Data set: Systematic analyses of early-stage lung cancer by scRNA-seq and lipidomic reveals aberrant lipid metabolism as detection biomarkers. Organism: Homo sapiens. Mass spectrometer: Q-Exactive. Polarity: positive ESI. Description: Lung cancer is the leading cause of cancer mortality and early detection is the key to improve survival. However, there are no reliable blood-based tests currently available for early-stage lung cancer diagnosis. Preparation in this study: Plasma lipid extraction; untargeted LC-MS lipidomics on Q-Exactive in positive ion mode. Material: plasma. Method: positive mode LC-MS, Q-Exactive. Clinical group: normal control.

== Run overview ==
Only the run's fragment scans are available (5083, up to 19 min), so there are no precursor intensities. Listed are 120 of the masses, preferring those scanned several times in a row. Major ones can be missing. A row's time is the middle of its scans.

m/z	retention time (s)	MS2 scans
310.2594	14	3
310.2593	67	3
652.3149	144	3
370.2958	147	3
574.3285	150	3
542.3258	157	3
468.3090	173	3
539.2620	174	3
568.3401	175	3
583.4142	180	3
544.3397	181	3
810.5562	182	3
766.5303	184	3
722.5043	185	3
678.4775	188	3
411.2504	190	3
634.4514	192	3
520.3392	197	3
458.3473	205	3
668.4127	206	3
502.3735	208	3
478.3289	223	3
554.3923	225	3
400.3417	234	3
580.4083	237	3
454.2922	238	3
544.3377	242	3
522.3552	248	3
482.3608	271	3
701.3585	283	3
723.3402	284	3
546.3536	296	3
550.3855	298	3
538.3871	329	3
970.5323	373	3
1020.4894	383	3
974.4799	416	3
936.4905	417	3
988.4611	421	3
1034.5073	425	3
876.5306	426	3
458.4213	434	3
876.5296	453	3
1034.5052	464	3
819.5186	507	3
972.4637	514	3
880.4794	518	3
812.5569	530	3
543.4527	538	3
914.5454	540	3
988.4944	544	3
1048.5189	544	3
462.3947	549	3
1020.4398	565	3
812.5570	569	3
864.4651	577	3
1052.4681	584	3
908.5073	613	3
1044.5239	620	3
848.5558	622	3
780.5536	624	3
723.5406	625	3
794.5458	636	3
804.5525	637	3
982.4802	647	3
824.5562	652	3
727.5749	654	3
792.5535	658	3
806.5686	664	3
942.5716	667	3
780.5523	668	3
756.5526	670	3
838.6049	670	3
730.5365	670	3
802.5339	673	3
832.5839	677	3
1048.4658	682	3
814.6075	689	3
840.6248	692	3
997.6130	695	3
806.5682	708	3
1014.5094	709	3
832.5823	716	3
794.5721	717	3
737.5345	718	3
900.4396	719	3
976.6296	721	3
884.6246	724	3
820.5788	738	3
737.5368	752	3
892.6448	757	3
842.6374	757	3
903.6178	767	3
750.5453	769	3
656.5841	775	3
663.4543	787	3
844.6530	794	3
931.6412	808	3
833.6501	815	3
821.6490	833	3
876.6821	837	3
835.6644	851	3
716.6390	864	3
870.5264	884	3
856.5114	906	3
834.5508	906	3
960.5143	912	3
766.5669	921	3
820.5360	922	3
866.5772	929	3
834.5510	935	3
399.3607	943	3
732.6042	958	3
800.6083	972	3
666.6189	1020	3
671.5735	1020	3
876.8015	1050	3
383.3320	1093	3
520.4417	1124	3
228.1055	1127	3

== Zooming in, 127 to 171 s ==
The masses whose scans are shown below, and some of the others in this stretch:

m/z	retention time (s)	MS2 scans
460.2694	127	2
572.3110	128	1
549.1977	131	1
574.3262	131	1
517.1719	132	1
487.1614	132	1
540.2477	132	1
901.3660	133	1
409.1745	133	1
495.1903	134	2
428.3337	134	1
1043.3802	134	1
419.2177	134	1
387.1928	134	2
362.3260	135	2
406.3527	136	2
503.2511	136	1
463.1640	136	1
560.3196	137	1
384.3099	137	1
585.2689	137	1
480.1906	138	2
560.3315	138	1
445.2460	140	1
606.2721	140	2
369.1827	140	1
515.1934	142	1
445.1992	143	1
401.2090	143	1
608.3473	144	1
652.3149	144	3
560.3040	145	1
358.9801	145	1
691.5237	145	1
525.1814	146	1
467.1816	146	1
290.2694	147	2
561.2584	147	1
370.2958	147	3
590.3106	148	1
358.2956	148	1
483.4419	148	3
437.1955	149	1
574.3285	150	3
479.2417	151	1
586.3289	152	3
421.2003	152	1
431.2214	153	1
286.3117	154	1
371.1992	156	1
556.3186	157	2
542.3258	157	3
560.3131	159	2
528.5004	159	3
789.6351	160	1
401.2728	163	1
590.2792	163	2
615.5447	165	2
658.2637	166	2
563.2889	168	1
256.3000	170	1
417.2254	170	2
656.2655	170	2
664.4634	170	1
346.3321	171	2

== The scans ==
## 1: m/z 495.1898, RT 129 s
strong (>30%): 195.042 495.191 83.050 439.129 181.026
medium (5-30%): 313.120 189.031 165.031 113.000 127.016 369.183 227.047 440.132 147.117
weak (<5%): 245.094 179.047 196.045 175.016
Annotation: Mass differences fit C4H8 to 439.129. Ranked ion formulas (unconfirmed): C21H37O9P2+, score 0.27. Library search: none.

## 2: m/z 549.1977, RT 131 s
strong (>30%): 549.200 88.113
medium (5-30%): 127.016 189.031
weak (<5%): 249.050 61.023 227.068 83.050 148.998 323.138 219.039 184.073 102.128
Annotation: Best ion formula, uncertain: C22H40NaO10P2+. Another ion of the same compound would help confirm this.

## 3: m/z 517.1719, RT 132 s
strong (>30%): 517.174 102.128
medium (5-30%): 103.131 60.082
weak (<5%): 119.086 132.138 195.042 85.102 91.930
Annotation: By mass alone: 102.128 C6H16N+, 60.082 C3H10N+. Formula: undetermined. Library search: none.

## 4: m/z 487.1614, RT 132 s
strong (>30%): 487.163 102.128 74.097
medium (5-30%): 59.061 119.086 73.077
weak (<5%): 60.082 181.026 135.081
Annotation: Best ion formula, uncertain: C20H34NaO8P2+. Another ion of the same compound would help confirm this. Some main peaks are unassigned, so the spectrum may be mixed.

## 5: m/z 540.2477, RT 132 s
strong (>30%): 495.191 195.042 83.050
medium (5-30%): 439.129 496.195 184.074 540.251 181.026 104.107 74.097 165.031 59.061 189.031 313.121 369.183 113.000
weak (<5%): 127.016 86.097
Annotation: Mass differences fit C2H7N to 495.191. By mass alone: 104.107 C5H14NO+, 74.097 C4H12N+, 59.061 C2H7N2+. Formula: undetermined. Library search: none.

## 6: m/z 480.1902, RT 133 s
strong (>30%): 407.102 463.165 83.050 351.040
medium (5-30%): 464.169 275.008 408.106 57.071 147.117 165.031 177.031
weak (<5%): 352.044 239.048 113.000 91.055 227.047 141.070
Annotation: Best ion formula, uncertain: C20H36NO8P2+. Confidence 0.64.
Structure candidates for C20H32O8P2 [M+NH4]+, most likely first: COP1(=O)OCC2(CO1)COP(=O)(Oc1ccc(C(C)(C)C)cc1C(C)(C)C)OC2 (in silico): 12%; not listed: 88%
Annotated peaks: 57.071 = C4H9+; 83.050 = C5H7O+; 147.117 = C11H15+; 165.031 = C5H10O4P+; 177.031 = C6H10O4P+; 275.008 = C6H13O8P2+; 351.040 = C12H17O8P2+; 407.102 = C16H25O8P2+ loss of C4H11N; 463.165 = C20H33O8P2+ loss of NH3

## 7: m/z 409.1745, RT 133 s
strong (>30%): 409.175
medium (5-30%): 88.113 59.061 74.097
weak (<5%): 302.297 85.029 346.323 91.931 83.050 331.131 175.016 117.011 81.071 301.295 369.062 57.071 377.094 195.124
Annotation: Mass differences fit C6H6 to 331.131. By mass alone: 88.113 C5H14N+, 85.029 C4H5O2+, 81.071 C6H9+, 74.097 C4H12N+, 59.061 C2H7N2+, 57.071 C4H9+. Formula: undetermined. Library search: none.

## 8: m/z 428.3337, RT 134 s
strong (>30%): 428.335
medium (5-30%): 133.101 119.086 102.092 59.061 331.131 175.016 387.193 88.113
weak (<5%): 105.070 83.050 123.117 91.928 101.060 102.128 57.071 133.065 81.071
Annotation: Tentatively CCCCCCCCCCCCN(CCOCCO)CCOCCOCCO or a related isomer (C22H47NO5, [M+Na]+). Another ion of the same compound would help confirm this. Confidence 0.52.
Annotated peaks: 57.071 = C4H9+; 81.071 = C6H9+; 83.050 = C5H7O+; 88.113 = C5H14N+; 101.060 = C5H9O2+; 102.092 = C5H12NO+; 102.128 = C6H16N+; 105.070 = C8H9+; 119.086 = C9H11+; 123.117 = C9H15+; 133.065 = C9H9O+; 133.101 = C10H13+; 428.335 = precursor

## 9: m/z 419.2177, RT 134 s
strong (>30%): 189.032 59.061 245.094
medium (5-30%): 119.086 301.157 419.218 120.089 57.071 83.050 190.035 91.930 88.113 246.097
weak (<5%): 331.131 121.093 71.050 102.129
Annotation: By mass alone: 119.086 C9H11+, 88.113 C5H14N+, 59.061 C2H7N2+, 57.071 C4H9+. Ranked ion formulas (unconfirmed): C22H31N2O6+, score 0.19. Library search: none.

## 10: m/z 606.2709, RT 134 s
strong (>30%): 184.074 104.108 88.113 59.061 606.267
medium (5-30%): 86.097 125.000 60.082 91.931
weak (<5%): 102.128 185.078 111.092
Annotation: By mass alone: 104.108 C5H14NO+, 88.113 C5H14N+, 86.097 C5H12N+, 60.082 C3H10N+, 59.061 C2H7N2+. Commonly read as 104.108 (choline), though other structures fit. Formula: undetermined. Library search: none.

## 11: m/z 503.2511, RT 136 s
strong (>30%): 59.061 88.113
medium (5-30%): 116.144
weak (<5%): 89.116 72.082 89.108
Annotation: By mass alone: 116.144 C7H18N+, 88.113 C5H14N+, 59.061 C2H7N2+. Formula: undetermined. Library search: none.

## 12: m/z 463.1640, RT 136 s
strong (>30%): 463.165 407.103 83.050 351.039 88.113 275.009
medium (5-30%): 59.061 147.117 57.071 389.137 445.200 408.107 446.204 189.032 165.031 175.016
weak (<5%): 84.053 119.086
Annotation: Best ion formula, uncertain: C20H33O8P2+. This scan alone may not settle the call. Confidence 0.73.
Structure candidates for C20H32O8P2 [M+H]+, most likely first: COP1(=O)OCC2(CO1)COP(=O)(Oc1ccc(C(C)(C)C)cc1C(C)(C)C)OC2 (in silico): 10%; not listed: 90%
Annotated peaks: 57.071 = C4H9+; 83.050 = C5H7O+; 119.086 = C9H11+; 147.117 = C11H15+; 165.031 = C5H10O4P+; 175.016 = C6H8O4P+; 189.032 = C7H10O4P+; 275.009 = C6H13O8P2+; 351.039 = C12H17O8P2+; 407.103 = C16H25O8P2+ loss of C4H8; 463.165 = precursor

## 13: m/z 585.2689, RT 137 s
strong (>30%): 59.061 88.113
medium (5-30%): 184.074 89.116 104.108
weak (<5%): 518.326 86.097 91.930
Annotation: By mass alone: 104.108 C5H14NO+, 88.113 C5H14N+, 59.061 C2H7N2+. Formula: undetermined. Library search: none.

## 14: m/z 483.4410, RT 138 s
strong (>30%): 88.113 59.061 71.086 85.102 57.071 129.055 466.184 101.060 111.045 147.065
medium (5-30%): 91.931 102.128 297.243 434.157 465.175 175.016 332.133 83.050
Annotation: Ion C30H59O4+, likely [M+H]+ of C30H58O4; structure open. Confidence 0.92. Class: Fatty Acyls.
Annotated peaks: 57.071 = C4H9+; 71.086 = C5H11+; 83.050 = C5H7O+; 85.102 = C6H13+; 101.060 = C5H9O2+; 111.045 = C6H7O2+; 129.055 = C6H9O3+; 147.065 = C6H11O4+; 297.243 = C18H33O3+

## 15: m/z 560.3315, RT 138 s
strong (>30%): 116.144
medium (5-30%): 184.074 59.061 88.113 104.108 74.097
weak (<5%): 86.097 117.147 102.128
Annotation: By mass alone: 116.144 C7H18N+, 104.108 C5H14NO+, 88.113 C5H14N+, 74.097 C4H12N+, 59.061 C2H7N2+. Ranked ion formulas (unconfirmed): C28H47N3NaO7+, score 0.08. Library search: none.

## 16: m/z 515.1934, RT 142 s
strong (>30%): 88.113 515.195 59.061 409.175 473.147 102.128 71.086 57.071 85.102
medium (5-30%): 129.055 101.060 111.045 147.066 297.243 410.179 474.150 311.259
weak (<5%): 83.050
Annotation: Best ion formula, uncertain: C22H38NaO8P2+. Another ion of the same compound would help confirm this.

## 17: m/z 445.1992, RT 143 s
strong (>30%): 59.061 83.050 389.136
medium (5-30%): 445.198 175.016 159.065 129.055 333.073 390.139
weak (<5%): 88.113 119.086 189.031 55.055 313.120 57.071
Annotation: Mass differences fit C4H8 to 389.136. By mass alone: 59.061 C2H7N2+. Ranked ion formulas (unconfirmed): C19H30N6NaO3S+, score 0.29. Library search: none.

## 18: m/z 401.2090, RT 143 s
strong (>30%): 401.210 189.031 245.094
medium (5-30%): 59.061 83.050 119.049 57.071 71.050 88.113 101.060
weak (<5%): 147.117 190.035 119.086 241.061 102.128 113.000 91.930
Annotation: Best ion formula, uncertain: C20H34O6P+. Confidence 0.61.
Annotated peaks: 57.071 = C4H9+; 71.050 = C4H7O+; 83.050 = C5H7O+; 101.060 = C5H9O2+; 119.049 = C8H7O+; 189.031 = C7H10O4P+; 245.094 = C11H18O4P+; 401.210 = precursor

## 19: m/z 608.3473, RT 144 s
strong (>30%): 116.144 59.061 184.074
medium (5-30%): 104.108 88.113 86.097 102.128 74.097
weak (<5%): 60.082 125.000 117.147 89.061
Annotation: By mass alone: 116.144 C7H18N+, 104.108 C5H14NO+, 102.128 C6H16N+, 88.113 C5H14N+, 86.097 C5H12N+, 74.097 C4H12N+, 59.061 C2H7N2+. Commonly read as 104.108 (choline), though other structures fit. Formula: undetermined. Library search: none.

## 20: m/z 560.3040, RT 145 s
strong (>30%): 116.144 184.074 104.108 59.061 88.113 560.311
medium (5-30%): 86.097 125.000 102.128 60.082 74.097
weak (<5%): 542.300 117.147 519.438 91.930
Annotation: By mass alone: 116.144 C7H18N+, 104.108 C5H14NO+, 102.128 C6H16N+, 88.113 C5H14N+, 86.097 C5H12N+, 74.097 C4H12N+, 60.082 C3H10N+, 59.061 C2H7N2+. Commonly read as 104.108 (choline), though other structures fit. Formula: undetermined. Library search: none.

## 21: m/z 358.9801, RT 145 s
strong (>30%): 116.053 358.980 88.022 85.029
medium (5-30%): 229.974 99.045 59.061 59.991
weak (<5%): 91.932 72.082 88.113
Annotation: By mass alone: 85.029 C4H5O2+, 59.061 C2H7N2+. Formula: undetermined. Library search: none.

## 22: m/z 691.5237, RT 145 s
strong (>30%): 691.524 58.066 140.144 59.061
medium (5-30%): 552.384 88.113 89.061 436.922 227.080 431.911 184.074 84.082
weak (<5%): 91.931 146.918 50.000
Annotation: By mass alone: 140.144 C9H18N+, 89.061 C4H9O2+, 88.113 C5H14N+, 84.082 C5H10N+, 59.061 C2H7N2+, 58.066 C3H8N+. Formula: undetermined. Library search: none.

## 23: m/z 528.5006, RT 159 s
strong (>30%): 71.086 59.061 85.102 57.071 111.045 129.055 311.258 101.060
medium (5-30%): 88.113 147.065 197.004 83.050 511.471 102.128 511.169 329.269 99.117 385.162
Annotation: Ion formula C32H66NO4+; adduct and structure open. Confidence 0.95. Class: Fatty Acyls.
Annotated peaks: 57.071 = C4H9+; 71.086 = C5H11+; 83.050 = C5H7O+; 85.102 = C6H13+; 99.117 = C7H15+; 101.060 = C5H9O2+; 111.045 = C6H7O2+; 129.055 = C6H9O3+; 147.065 = C6H11O4+; 329.269 = C19H37O4+; 511.471 = C32H63O4+ loss of NH3

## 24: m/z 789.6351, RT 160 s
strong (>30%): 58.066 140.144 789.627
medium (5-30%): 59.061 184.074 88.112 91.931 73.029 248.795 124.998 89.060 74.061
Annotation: By mass alone: 140.144 C9H18N+, 89.060 C4H9O2+, 88.112 C5H14N+, 74.061 C3H8NO+, 73.029 C3H5O2+, 59.061 C2H7N2+, 58.066 C3H8N+. Formula: undetermined. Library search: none.

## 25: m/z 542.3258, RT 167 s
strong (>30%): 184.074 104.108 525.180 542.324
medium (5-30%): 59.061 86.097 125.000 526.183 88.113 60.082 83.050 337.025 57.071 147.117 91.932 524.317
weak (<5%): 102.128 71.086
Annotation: lysophosphatidylcholine; LPC 20:5; C28H48NO7P; [M+H]+.
Annotated peaks: 57.071 = C4H9+; 60.082 = C3H10N+; 83.050 = C5H7O+; 86.097 = C5H12N+; 88.113 = C5H14N+; 102.128 = C6H16N+; 104.108 = C5H14NO+; 125.000 = C2H6O4P+; 147.117 = C11H15+; 524.317 = C28H47NO6P+ loss of H2O; 542.324 = precursor

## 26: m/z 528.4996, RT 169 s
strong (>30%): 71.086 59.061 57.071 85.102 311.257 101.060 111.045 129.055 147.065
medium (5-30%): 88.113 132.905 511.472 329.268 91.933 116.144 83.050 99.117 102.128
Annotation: Ion formula C32H66NO4+; adduct and structure open. Confidence 0.95. Class: Fatty Acyls.
Annotated peaks: 57.071 = C4H9+; 71.086 = C5H11+; 83.050 = C5H7O+; 85.102 = C6H13+; 99.117 = C7H15+; 101.060 = C5H9O2+; 111.045 = C6H7O2+; 129.055 = C6H9O3+; 147.065 = C6H11O4+; 329.268 = C19H37O4+; 511.472 = C32H63O4+ loss of NH3

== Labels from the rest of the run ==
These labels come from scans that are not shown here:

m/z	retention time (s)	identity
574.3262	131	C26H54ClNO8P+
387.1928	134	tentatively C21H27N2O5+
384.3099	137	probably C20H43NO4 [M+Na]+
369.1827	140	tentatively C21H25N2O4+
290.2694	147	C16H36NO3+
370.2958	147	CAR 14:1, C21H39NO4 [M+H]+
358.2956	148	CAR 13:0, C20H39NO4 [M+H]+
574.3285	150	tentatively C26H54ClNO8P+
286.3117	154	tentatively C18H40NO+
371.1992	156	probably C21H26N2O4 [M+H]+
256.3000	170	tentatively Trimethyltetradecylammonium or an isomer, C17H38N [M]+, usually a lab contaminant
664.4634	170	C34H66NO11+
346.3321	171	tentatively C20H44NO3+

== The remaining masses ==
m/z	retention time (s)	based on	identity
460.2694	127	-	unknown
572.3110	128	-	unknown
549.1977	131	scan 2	tentatively C22H40NaO10P2+
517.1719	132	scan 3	unknown
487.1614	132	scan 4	tentatively C20H34NaO8P2+ (the spectrum may be mixed)
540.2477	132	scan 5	unknown
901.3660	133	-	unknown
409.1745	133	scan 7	unknown
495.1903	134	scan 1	unknown
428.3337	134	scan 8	tentatively CCCCCCCCCCCCN(CCOCCO)CCOCCOCCO or an isomer, C22H47NO5 [M+Na]+, usually a lab contaminant
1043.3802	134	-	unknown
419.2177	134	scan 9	unknown
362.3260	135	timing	probably [M+H]+ of the molecule that gives 384.3099 (C20H43NO4)
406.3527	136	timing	probably [M+H]+ of the molecule that gives 428.3337 (tentatively CCCCCCCCCCCCN(CCOCCO)CCOCCOCCO or an isomer), usually a lab contaminant
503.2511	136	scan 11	unknown
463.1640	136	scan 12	tentatively C20H33O8P2+
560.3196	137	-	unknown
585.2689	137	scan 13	unknown
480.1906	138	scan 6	tentatively C20H36NO8P2+
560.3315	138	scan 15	unknown
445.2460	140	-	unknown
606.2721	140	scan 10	unknown
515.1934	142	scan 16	tentatively C22H38NaO8P2+
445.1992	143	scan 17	unknown
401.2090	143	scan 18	tentatively C20H34O6P+
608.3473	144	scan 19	unknown
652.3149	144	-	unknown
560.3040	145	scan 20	unknown
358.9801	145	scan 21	unknown
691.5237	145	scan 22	unknown
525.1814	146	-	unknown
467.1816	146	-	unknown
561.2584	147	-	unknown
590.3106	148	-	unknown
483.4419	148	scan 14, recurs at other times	probably C30H58O4 [M+H]+ (perhaps background, or a peak's tail)
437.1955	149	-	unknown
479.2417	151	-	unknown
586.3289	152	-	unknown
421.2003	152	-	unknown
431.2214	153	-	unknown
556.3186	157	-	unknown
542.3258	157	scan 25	LPC 20:5, C28H48NO7P [M+H]+
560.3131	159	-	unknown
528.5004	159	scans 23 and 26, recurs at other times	C32H66NO4+ (perhaps background, or a peak's tail)
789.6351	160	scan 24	unknown
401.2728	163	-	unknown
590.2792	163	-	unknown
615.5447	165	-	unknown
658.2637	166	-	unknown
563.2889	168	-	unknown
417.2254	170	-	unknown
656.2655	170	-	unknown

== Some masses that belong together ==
- At 134 s, 2 masses probably come from one molecule, tentatively CCCCCCCCCCCCN(CCOCCO)CCOCCOCCO or an isomer (C22H47NO5), usually a lab contaminant: 428.3337 [M+Na]+ and 406.3527 [M+H]+.
- At 137 s, 2 masses probably come from one molecule, C20H43NO4: 384.3099 [M+Na]+ and 362.3260 [M+H]+.